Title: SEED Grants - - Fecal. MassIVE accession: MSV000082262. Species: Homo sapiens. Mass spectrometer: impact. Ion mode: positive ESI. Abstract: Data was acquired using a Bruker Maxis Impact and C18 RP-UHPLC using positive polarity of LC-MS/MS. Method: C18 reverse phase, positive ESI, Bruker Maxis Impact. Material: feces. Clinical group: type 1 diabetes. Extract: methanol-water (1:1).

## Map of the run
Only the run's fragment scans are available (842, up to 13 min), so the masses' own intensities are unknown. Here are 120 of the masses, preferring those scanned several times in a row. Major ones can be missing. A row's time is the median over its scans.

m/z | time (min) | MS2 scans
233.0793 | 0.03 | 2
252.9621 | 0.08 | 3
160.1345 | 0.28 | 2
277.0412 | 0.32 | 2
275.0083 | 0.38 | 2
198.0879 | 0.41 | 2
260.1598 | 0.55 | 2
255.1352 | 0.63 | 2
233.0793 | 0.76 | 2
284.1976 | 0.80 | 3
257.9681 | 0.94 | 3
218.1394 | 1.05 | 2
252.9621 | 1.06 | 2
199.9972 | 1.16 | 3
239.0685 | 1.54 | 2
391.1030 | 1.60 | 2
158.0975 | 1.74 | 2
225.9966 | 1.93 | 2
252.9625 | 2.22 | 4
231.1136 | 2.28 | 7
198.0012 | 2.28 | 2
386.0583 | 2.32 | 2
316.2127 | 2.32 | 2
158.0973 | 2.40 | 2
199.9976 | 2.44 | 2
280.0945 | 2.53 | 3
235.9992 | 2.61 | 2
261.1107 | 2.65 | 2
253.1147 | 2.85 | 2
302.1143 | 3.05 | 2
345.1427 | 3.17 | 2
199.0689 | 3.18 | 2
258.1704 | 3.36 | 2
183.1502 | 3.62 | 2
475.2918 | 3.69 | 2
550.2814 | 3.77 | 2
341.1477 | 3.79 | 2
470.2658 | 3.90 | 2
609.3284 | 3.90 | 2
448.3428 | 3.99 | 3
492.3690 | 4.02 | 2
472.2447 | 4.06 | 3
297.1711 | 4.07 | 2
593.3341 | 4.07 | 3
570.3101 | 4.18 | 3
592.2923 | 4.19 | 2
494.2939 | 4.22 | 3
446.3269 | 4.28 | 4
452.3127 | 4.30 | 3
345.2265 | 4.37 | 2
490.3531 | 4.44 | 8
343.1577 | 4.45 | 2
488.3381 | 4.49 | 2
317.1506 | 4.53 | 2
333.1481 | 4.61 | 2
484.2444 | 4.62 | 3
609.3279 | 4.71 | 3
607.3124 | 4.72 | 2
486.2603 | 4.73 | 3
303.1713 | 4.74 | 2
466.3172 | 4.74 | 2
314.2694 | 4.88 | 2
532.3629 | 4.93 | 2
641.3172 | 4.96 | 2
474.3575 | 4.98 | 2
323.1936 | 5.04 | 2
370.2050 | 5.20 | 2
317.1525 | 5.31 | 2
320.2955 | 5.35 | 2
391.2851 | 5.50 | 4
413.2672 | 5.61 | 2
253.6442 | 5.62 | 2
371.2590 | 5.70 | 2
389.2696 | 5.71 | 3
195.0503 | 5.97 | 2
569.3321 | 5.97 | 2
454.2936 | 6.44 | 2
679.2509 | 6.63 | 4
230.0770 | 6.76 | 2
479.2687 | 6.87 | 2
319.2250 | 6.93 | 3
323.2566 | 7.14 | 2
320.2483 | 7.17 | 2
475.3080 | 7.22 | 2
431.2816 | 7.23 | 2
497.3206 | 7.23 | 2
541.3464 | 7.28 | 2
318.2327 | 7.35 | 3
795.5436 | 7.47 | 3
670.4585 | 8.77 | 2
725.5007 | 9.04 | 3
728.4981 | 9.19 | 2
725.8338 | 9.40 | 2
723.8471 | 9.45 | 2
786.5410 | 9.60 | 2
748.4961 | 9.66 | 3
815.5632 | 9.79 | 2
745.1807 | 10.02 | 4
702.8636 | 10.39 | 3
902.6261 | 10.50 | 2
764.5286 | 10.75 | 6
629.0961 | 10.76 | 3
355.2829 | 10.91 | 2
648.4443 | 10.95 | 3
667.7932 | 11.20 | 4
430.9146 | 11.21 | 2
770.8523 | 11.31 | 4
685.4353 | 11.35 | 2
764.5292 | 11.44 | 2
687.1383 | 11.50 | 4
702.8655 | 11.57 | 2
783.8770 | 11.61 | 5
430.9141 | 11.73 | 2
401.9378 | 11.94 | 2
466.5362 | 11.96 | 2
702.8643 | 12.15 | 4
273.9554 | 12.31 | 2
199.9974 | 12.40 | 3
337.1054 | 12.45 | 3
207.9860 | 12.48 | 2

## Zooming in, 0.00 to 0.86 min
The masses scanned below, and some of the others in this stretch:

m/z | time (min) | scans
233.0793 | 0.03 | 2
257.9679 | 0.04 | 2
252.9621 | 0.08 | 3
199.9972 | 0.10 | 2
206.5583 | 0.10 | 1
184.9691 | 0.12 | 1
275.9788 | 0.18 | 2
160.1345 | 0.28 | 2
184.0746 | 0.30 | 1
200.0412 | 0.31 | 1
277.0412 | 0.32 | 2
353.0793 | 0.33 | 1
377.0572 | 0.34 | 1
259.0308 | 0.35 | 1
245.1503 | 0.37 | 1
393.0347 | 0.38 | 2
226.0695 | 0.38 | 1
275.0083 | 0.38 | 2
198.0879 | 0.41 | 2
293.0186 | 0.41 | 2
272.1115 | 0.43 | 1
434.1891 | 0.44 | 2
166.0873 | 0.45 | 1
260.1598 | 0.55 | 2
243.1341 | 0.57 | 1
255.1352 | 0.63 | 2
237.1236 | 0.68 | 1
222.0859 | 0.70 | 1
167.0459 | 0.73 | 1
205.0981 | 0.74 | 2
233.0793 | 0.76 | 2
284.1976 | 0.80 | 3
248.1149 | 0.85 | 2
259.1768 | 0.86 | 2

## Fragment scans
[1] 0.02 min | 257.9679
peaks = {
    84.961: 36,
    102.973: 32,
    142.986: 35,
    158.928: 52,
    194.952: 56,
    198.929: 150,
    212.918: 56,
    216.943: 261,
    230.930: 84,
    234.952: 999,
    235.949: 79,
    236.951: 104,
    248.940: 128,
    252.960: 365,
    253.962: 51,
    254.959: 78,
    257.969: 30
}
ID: Likely inorganic or metal-containing ion.

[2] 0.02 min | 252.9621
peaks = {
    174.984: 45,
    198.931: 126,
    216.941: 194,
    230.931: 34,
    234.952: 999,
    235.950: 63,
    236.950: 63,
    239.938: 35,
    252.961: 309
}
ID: Likely inorganic or metal-containing ion.

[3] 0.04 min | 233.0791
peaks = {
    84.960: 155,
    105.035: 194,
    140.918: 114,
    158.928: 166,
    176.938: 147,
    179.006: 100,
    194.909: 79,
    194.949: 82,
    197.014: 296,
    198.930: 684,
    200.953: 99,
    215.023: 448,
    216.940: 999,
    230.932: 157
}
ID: Likely inorganic or metal-containing ion. A better scan would help confirm this.

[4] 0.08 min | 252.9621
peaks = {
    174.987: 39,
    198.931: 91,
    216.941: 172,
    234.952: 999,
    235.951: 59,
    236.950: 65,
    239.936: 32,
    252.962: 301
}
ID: Likely inorganic or metal-containing ion.

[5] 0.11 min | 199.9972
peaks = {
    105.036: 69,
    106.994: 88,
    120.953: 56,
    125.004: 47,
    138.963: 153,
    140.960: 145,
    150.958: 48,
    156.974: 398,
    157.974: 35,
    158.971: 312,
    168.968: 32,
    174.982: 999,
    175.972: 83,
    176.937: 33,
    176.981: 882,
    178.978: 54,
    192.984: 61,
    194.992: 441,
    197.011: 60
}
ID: Likely inorganic or metal-containing ion.

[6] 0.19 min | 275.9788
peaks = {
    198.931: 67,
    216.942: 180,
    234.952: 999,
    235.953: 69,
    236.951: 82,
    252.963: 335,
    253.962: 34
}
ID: Likely inorganic or metal-containing ion.

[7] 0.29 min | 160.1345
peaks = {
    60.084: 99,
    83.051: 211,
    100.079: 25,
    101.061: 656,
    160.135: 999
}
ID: Ion formula C8H18NO2+; adduct and structure open.
Peak assignments:
- 160.135: C8H18NO2+ (precursor)
- 101.061: C5H9O2+ loss of C3H9N
- 83.051: C5H7O+

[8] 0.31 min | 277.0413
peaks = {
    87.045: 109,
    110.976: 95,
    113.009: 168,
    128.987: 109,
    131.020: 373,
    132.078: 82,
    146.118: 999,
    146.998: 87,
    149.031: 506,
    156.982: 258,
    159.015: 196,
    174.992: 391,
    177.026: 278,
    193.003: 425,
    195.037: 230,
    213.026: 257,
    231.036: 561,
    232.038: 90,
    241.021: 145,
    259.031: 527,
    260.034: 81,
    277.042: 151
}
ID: Neutral losses: H2O to 259.031, 2 H2O to 241.021, CH2O2 to 231.036, CH2O2 + H2O to 213.026. No confident formula. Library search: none.

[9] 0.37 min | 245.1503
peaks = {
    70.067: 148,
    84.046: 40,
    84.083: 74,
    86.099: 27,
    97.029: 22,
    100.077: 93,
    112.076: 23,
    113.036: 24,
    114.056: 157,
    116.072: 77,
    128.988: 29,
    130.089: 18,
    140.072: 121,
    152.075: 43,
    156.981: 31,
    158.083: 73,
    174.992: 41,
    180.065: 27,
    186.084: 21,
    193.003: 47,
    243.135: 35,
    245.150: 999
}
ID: Ion formula C11H21N2O4+; adduct and structure open.
Peak assignments:
- 245.150: C11H21N2O4+ (precursor)
- 158.083: C7H12NO3+ loss of C4H9NO
- 140.072: C7H10NO2+ loss of C4H11NO2
- 116.072: C5H10NO2+ loss of C6H11NO2
- 114.056: C5H8NO2+ loss of C6H13NO2
- 113.036: C4H5N2O2+ loss of C7H16O2
- 112.076: C6H10NO+ loss of C5H11NO3
- 100.077: C5H10NO+ loss of C6H11NO3
- 97.029: C5H5O2+ loss of C6H16N2O2
- 84.046: C4H6NO+ loss of C7H15NO3

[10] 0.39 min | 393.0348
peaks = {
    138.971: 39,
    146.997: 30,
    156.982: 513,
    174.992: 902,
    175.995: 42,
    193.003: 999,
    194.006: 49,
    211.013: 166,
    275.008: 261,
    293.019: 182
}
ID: Formula candidates: C10H19O12P2+, score 0.36; C11H13N4O10S+, score 0.21. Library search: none.

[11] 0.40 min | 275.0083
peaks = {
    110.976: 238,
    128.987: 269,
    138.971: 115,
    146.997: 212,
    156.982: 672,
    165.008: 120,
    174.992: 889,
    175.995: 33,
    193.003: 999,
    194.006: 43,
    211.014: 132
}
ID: Likely metal adduct ion.

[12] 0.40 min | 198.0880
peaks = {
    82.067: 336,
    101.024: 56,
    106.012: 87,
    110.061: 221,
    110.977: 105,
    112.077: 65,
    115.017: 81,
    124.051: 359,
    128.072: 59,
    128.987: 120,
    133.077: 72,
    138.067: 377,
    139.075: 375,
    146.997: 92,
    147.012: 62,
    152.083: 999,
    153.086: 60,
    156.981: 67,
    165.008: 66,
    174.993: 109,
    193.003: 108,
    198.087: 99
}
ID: C8H12N3O3+; most likely C8H11N3O3 as [M+H]+. No structure assigned.
Peak assignments:
- 198.087: C8H12N3O3+ (precursor)
- 152.083: C7H10N3O+ loss of CH2O2
- 138.067: C6H8N3O+ loss of C2H4O2
- 128.072: C6H10NO2+ loss of C2H2N2O
- 124.051: C5H6N3O+ loss of C3H6O2
- 112.077: C6H10NO+ loss of C2H2N2O2
- 110.061: C6H8NO+ loss of C2H4N2O2
- 101.024: C4H5O3+ loss of C4H7N3
- 82.067: C5H8N+ loss of C3H4N2O3
Structure candidates for C8H11N3O3 [M+H]+, most likely first:
- 3-(2-amino-4-methyl-6-oxo-1H-pyrimidin-5-yl)propanoic acid, Cc1nc(N)[nH]c(=O)c1CCC(=O)O, p=0.11
- other, p=0.89

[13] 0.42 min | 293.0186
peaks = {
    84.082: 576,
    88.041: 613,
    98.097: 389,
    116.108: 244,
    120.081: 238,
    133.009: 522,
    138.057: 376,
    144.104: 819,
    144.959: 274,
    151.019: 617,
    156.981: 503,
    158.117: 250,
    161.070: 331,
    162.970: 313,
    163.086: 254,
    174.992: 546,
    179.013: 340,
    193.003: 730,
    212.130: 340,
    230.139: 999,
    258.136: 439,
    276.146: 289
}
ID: No confident formula. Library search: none.

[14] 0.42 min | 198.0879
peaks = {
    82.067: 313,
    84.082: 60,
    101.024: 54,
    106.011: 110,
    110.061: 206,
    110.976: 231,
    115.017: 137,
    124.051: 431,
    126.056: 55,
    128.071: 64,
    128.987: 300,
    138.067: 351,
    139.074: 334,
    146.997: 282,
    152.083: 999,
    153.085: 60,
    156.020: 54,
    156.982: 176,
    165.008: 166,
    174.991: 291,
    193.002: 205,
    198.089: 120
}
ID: C8H12N3O3+; most likely C8H11N3O3 as [M+H]+. No structure assigned.
Peak assignments:
- 198.089: C8H12N3O3+ (precursor)
- 152.083: C7H10N3O+ loss of CH2O2
- 139.074: C6H9N3O+•
- 138.067: C6H8N3O+ loss of C2H4O2
- 128.071: C6H10NO2+ loss of C2H2N2O
- 124.051: C5H6N3O+ loss of C3H6O2
- 110.061: C6H8NO+ loss of C2H4N2O2
- 101.024: C4H5O3+ loss of C4H7N3
- 84.082: C5H10N+ loss of C3H2N2O3
Structure candidates for C8H11N3O3 [M+H]+, most likely first:
- 3-(2-amino-4-methyl-6-oxo-1H-pyrimidin-5-yl)propanoic acid, Cc1nc(N)[nH]c(=O)c1CCC(=O)O, p=0.11
- other, p=0.89

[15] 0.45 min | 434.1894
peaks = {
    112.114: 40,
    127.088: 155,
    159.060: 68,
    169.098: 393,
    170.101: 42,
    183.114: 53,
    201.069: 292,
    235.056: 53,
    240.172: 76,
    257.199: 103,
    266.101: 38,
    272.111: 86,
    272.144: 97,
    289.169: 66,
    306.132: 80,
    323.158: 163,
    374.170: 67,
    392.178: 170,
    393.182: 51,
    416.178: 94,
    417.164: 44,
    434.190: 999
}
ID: C17H32N5O4S2+; most likely C17H31N5O4S2 as [M+H]+. No structure assigned. A better scan would help confirm this.
Peak assignments:
- 434.190: C17H32N5O4S2+ (precursor)
- 417.164: C17H29N4O4S2+ loss of NH3
- 416.178: C17H30N5O3S2+ loss of H2O
- 392.178: C15H30N5O3S2+ loss of C2H2O
- 374.170: C15H28N5O2S2+ loss of C2H4O2
- 306.132: C12H24N3O2S2+ loss of C5H8N2O2
- 272.144: C12H22N3O2S+ loss of C5H10N2O2S
- 266.101: C9H20N3O2S2+ loss of C8H12N2O2
- 257.199: C12H25N4O2+ loss of C5H7NO2S2
- 240.172: C12H22N3O2+ loss of C5H10N2O2S2
- 235.056: C11H11N2O2S+
- 201.069: C8H13N2O2S+
- 183.114: C9H15N2O2+
- 169.098: C8H13N2O2+
- 159.060: C6H11N2OS+
- 127.088: C6H11N2O+
- 112.114: C7H14N+

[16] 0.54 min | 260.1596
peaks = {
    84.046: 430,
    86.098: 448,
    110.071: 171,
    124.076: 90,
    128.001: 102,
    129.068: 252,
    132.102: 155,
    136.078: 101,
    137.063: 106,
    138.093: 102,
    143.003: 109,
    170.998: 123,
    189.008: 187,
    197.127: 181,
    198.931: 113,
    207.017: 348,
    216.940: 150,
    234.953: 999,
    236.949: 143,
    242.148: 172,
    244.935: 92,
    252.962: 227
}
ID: Tentative composition C11H22N3O4+. A better scan would help confirm this. Much of the strong signal is not assigned to this ion.

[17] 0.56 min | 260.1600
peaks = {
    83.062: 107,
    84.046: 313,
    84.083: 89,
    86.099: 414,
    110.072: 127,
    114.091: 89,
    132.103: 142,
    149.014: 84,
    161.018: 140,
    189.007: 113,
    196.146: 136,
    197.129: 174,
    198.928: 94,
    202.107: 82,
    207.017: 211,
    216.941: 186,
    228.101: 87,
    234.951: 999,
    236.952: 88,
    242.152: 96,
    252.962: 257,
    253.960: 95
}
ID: Tentative composition C11H22N3O4+. A better scan would help confirm this. Much of the strong signal is not assigned to this ion.

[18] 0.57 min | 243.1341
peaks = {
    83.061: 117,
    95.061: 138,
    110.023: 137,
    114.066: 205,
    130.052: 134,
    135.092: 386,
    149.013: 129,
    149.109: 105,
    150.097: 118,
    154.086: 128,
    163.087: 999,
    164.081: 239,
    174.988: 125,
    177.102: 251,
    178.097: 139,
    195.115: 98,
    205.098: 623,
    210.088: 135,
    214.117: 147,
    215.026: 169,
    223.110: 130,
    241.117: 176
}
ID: Tentative composition C11H19N2O4+. This spectrum alone may not be enough to confirm it.
Peak assignments:
- 195.115: C10H15N2O2+ loss of CH4O2
- 177.102: C10H13N2O+
- 163.087: C9H11N2O+
- 149.109: C9H13N2+ loss of C2H6O4
- 135.092: C8H11N2+ loss of C3H8O4
- 130.052: C5H8NO3+ loss of C6H11NO
- 110.023: C5H4NO2+ loss of C6H15NO2
- 95.061: C5H7N2+ loss of C6H12O4
- 83.061: C4H7N2+ loss of C7H12O4

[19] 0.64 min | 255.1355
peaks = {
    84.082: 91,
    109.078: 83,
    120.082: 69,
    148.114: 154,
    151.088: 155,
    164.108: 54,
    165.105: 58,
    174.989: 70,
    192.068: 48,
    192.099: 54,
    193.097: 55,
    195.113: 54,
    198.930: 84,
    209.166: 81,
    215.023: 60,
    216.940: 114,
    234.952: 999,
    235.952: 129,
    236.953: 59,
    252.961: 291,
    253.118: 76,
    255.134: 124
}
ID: Tentative composition C12H19N2O4+. A better scan would help confirm this. Much of the strong signal is not assigned to this ion.

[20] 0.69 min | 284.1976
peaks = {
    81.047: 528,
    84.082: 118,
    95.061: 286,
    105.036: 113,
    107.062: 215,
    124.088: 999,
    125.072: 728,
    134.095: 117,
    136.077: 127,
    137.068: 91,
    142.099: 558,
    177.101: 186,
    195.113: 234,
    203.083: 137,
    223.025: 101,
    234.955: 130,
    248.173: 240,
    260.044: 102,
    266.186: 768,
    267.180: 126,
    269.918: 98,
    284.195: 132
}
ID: C14H26N3O3+; most likely C14H25N3O3 as [M+H]+. No structure assigned.
Peak assignments:
- 284.195: C14H26N3O3+ (precursor)
- 266.186: C14H24N3O2+ loss of H2O
- 195.113: C10H15N2O2+ loss of C4H11NO
- 142.099: C6H12N3O+ loss of C8H14O2
- 136.077: C8H10NO+ loss of C6H16N2O2
- 125.072: C6H9N2O+ loss of C8H17NO2
- 124.088: C6H10N3+ loss of C8H16O3
- 107.062: C6H7N2+ loss of C8H19NO3
- 95.061: C5H7N2+ loss of C9H19NO3
- 84.082: C5H10N+
Structure candidates for C14H25N3O3 [M+H]+, most likely first:
- CCCCCC(O)CC(=O)NC(CO)Cc1cnc[nH]1 (in silico), p=0.07
- CCC(O)CCCCC(=O)NC(CO)Cc1cnc[nH]1 (in silico), p=0.03
- O=C(CCCCCCCO)NC(CO)Cc1cnc[nH]1 (in silico), p=0.03
- other, p=0.87

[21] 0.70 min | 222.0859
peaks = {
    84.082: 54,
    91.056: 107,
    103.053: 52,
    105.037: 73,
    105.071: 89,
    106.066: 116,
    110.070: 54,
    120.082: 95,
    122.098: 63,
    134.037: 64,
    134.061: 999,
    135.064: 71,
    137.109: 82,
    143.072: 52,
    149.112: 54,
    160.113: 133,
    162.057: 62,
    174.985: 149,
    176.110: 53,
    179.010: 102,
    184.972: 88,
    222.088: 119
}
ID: Tentative composition C10H12N3O3+. This spectrum alone may not be enough to confirm it.
Peak assignments:
- 222.088: C10H12N3O3+ (precursor)
- 134.061: C8H8NO+ loss of C2H4N2O2
- 122.098: C8H12N+ loss of C2N2O3
- 120.082: C8H10N+ loss of C2H2N2O3
- 106.066: C7H8N+ loss of C3H4N2O3
- 105.071: C8H9+ loss of C2H3N3O3
- 91.056: C7H7+ loss of C3H5N3O3

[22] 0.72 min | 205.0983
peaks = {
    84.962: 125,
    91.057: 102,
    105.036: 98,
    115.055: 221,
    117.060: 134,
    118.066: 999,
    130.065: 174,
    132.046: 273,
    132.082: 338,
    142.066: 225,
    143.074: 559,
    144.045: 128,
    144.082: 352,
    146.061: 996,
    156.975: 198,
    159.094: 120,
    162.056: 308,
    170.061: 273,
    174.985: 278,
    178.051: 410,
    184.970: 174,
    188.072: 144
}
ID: C11H13N2O2+; most likely C11H12N2O2 as [M+H]+. No structure assigned.
Peak assignments:
- 188.072: C11H10NO2+ loss of NH3
- 170.061: C11H8NO+ loss of H2O + NH3
- 162.056: C9H8NO2+ loss of C2H5N
- 159.094: C10H11N2+ loss of CH2O2
- 146.061: C9H8NO+ loss of C2H5NO
- 144.082: C10H10N+ loss of CH3NO2
- 144.045: C9H6NO+ loss of C2H7NO
- 143.074: C10H9N+•
- 142.066: C10H8N+ loss of CH5NO2
- 132.082: C9H10N+ loss of C2H3NO2
- 132.046: C8H6NO+ loss of C3H7NO
- 130.065: C9H8N+ loss of C2H5NO2
- 118.066: C8H8N+ loss of C3H5NO2
- 115.055: C9H7+ loss of C2H6N2O2
Structure candidates for C11H12N2O2 [M+H]+, most likely first:
- Tryptophan, NC(Cc1c[nH]c2ccccc12)C(=O)O, p=0.21
- other, p=0.79

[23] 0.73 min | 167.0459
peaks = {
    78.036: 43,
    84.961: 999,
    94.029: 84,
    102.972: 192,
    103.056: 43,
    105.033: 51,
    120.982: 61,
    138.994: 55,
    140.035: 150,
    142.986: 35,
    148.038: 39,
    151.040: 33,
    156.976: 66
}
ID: Tentative composition C7H7N2O3+. This spectrum alone may not be enough to confirm it. Much of the strong signal is not assigned to this ion.

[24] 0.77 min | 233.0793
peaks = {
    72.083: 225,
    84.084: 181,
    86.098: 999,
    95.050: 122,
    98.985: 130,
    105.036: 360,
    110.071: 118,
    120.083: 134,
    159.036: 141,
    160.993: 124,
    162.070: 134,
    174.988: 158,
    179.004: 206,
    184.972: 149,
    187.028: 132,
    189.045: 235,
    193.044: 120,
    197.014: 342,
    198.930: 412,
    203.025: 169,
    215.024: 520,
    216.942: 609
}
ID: Low-mass fragments fit 95.050 C6H7O+, 86.098 C5H12N+. No confident formula. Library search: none.

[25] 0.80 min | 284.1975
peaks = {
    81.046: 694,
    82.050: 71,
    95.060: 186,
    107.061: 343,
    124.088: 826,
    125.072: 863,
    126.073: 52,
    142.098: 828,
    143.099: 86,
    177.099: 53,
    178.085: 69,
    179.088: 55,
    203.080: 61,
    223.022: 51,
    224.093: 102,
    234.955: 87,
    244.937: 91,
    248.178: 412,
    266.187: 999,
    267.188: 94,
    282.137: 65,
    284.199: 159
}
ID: C14H26N3O3+; most likely C14H25N3O3 as [M+H]+. No structure assigned.
Peak assignments:
- 284.199: C14H26N3O3+ (precursor)
- 266.187: C14H24N3O2+ loss of H2O
- 248.178: C14H22N3O+ loss of 2 H2O
- 142.098: C6H12N3O+ loss of C8H14O2
- 125.072: C6H9N2O+ loss of C8H17NO2
- 124.088: C6H10N3+ loss of C8H16O3
- 107.061: C6H7N2+ loss of C8H19NO3
- 95.060: C5H7N2+ loss of C9H19NO3
- 81.046: C4H5N2+
Structure candidates for C14H25N3O3 [M+H]+, most likely first:
- CCCCCC(O)CC(=O)NC(CO)Cc1cnc[nH]1 (in silico), p=0.07
- CCC(O)CCCCC(=O)NC(CO)Cc1cnc[nH]1 (in silico), p=0.03
- O=C(CCCCCCCO)NC(CO)Cc1cnc[nH]1 (in silico), p=0.03
- other, p=0.87

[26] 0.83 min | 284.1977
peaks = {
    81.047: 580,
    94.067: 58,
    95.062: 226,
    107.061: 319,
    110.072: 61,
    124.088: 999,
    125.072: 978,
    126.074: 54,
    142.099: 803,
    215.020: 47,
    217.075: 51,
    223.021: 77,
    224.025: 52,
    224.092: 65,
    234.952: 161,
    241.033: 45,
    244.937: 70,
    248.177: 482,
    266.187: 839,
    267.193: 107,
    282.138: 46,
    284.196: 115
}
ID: C14H26N3O3+; most likely C14H25N3O3 as [M+H]+. No structure assigned.
Peak assignments:
- 284.196: C14H26N3O3+ (precursor)
- 266.187: C14H24N3O2+ loss of H2O
- 248.177: C14H22N3O+ loss of 2 H2O
- 142.099: C6H12N3O+ loss of C8H14O2
- 125.072: C6H9N2O+ loss of C8H17NO2
- 124.088: C6H10N3+ loss of C8H16O3
- 110.072: C5H8N3+ loss of C9H18O3
- 107.061: C6H7N2+ loss of C8H19NO3
- 95.062: C5H7N2+ loss of C9H19NO3
- 94.067: C6H8N+ loss of C8H18N2O3
Structure candidates for C14H25N3O3 [M+H]+, most likely first:
- CCCCCC(O)CC(=O)NC(CO)Cc1cnc[nH]1 (in silico), p=0.07
- CCC(O)CCCCC(=O)NC(CO)Cc1cnc[nH]1 (in silico), p=0.03
- O=C(CCCCCCCO)NC(CO)Cc1cnc[nH]1 (in silico), p=0.03
- other, p=0.87

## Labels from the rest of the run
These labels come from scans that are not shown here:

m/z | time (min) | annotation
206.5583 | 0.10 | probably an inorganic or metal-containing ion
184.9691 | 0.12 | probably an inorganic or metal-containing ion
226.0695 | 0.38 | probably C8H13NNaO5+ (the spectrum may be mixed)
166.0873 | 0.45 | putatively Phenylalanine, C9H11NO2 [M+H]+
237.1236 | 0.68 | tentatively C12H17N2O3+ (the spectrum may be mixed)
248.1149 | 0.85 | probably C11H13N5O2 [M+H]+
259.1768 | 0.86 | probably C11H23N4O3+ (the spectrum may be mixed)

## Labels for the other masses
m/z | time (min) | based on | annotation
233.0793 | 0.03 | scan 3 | probably an inorganic or metal-containing ion
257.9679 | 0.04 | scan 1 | probably an inorganic or metal-containing ion
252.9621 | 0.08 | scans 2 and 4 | probably an inorganic or metal-containing ion
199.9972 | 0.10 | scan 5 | probably an inorganic or metal-containing ion
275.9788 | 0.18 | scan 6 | probably an inorganic or metal-containing ion
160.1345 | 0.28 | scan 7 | C8H18NO2+
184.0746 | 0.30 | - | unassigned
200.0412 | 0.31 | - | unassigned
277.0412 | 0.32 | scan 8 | unassigned
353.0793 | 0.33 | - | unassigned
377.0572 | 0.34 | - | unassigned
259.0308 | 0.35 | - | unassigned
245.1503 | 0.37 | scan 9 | C11H21N2O4+
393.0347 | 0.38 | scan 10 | unassigned
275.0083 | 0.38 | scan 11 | probably a metal adduct ion
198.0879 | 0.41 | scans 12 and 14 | probably C8H11N3O3 [M+H]+
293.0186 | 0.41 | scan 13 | unassigned
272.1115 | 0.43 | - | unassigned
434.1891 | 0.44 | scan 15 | probably C17H31N5O4S2 [M+H]+
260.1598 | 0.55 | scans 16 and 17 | tentatively C11H22N3O4+ (the spectrum may be mixed)
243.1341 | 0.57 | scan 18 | tentatively C11H19N2O4+
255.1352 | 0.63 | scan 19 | tentatively C12H19N2O4+ (the spectrum may be mixed)
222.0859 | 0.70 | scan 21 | tentatively C10H12N3O3+
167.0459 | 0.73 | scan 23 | tentatively C7H7N2O3+ (the spectrum may be mixed)
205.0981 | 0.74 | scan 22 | probably C11H12N2O2 [M+H]+
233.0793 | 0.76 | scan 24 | unassigned
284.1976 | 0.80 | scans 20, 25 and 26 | probably C14H25N3O3 [M+H]+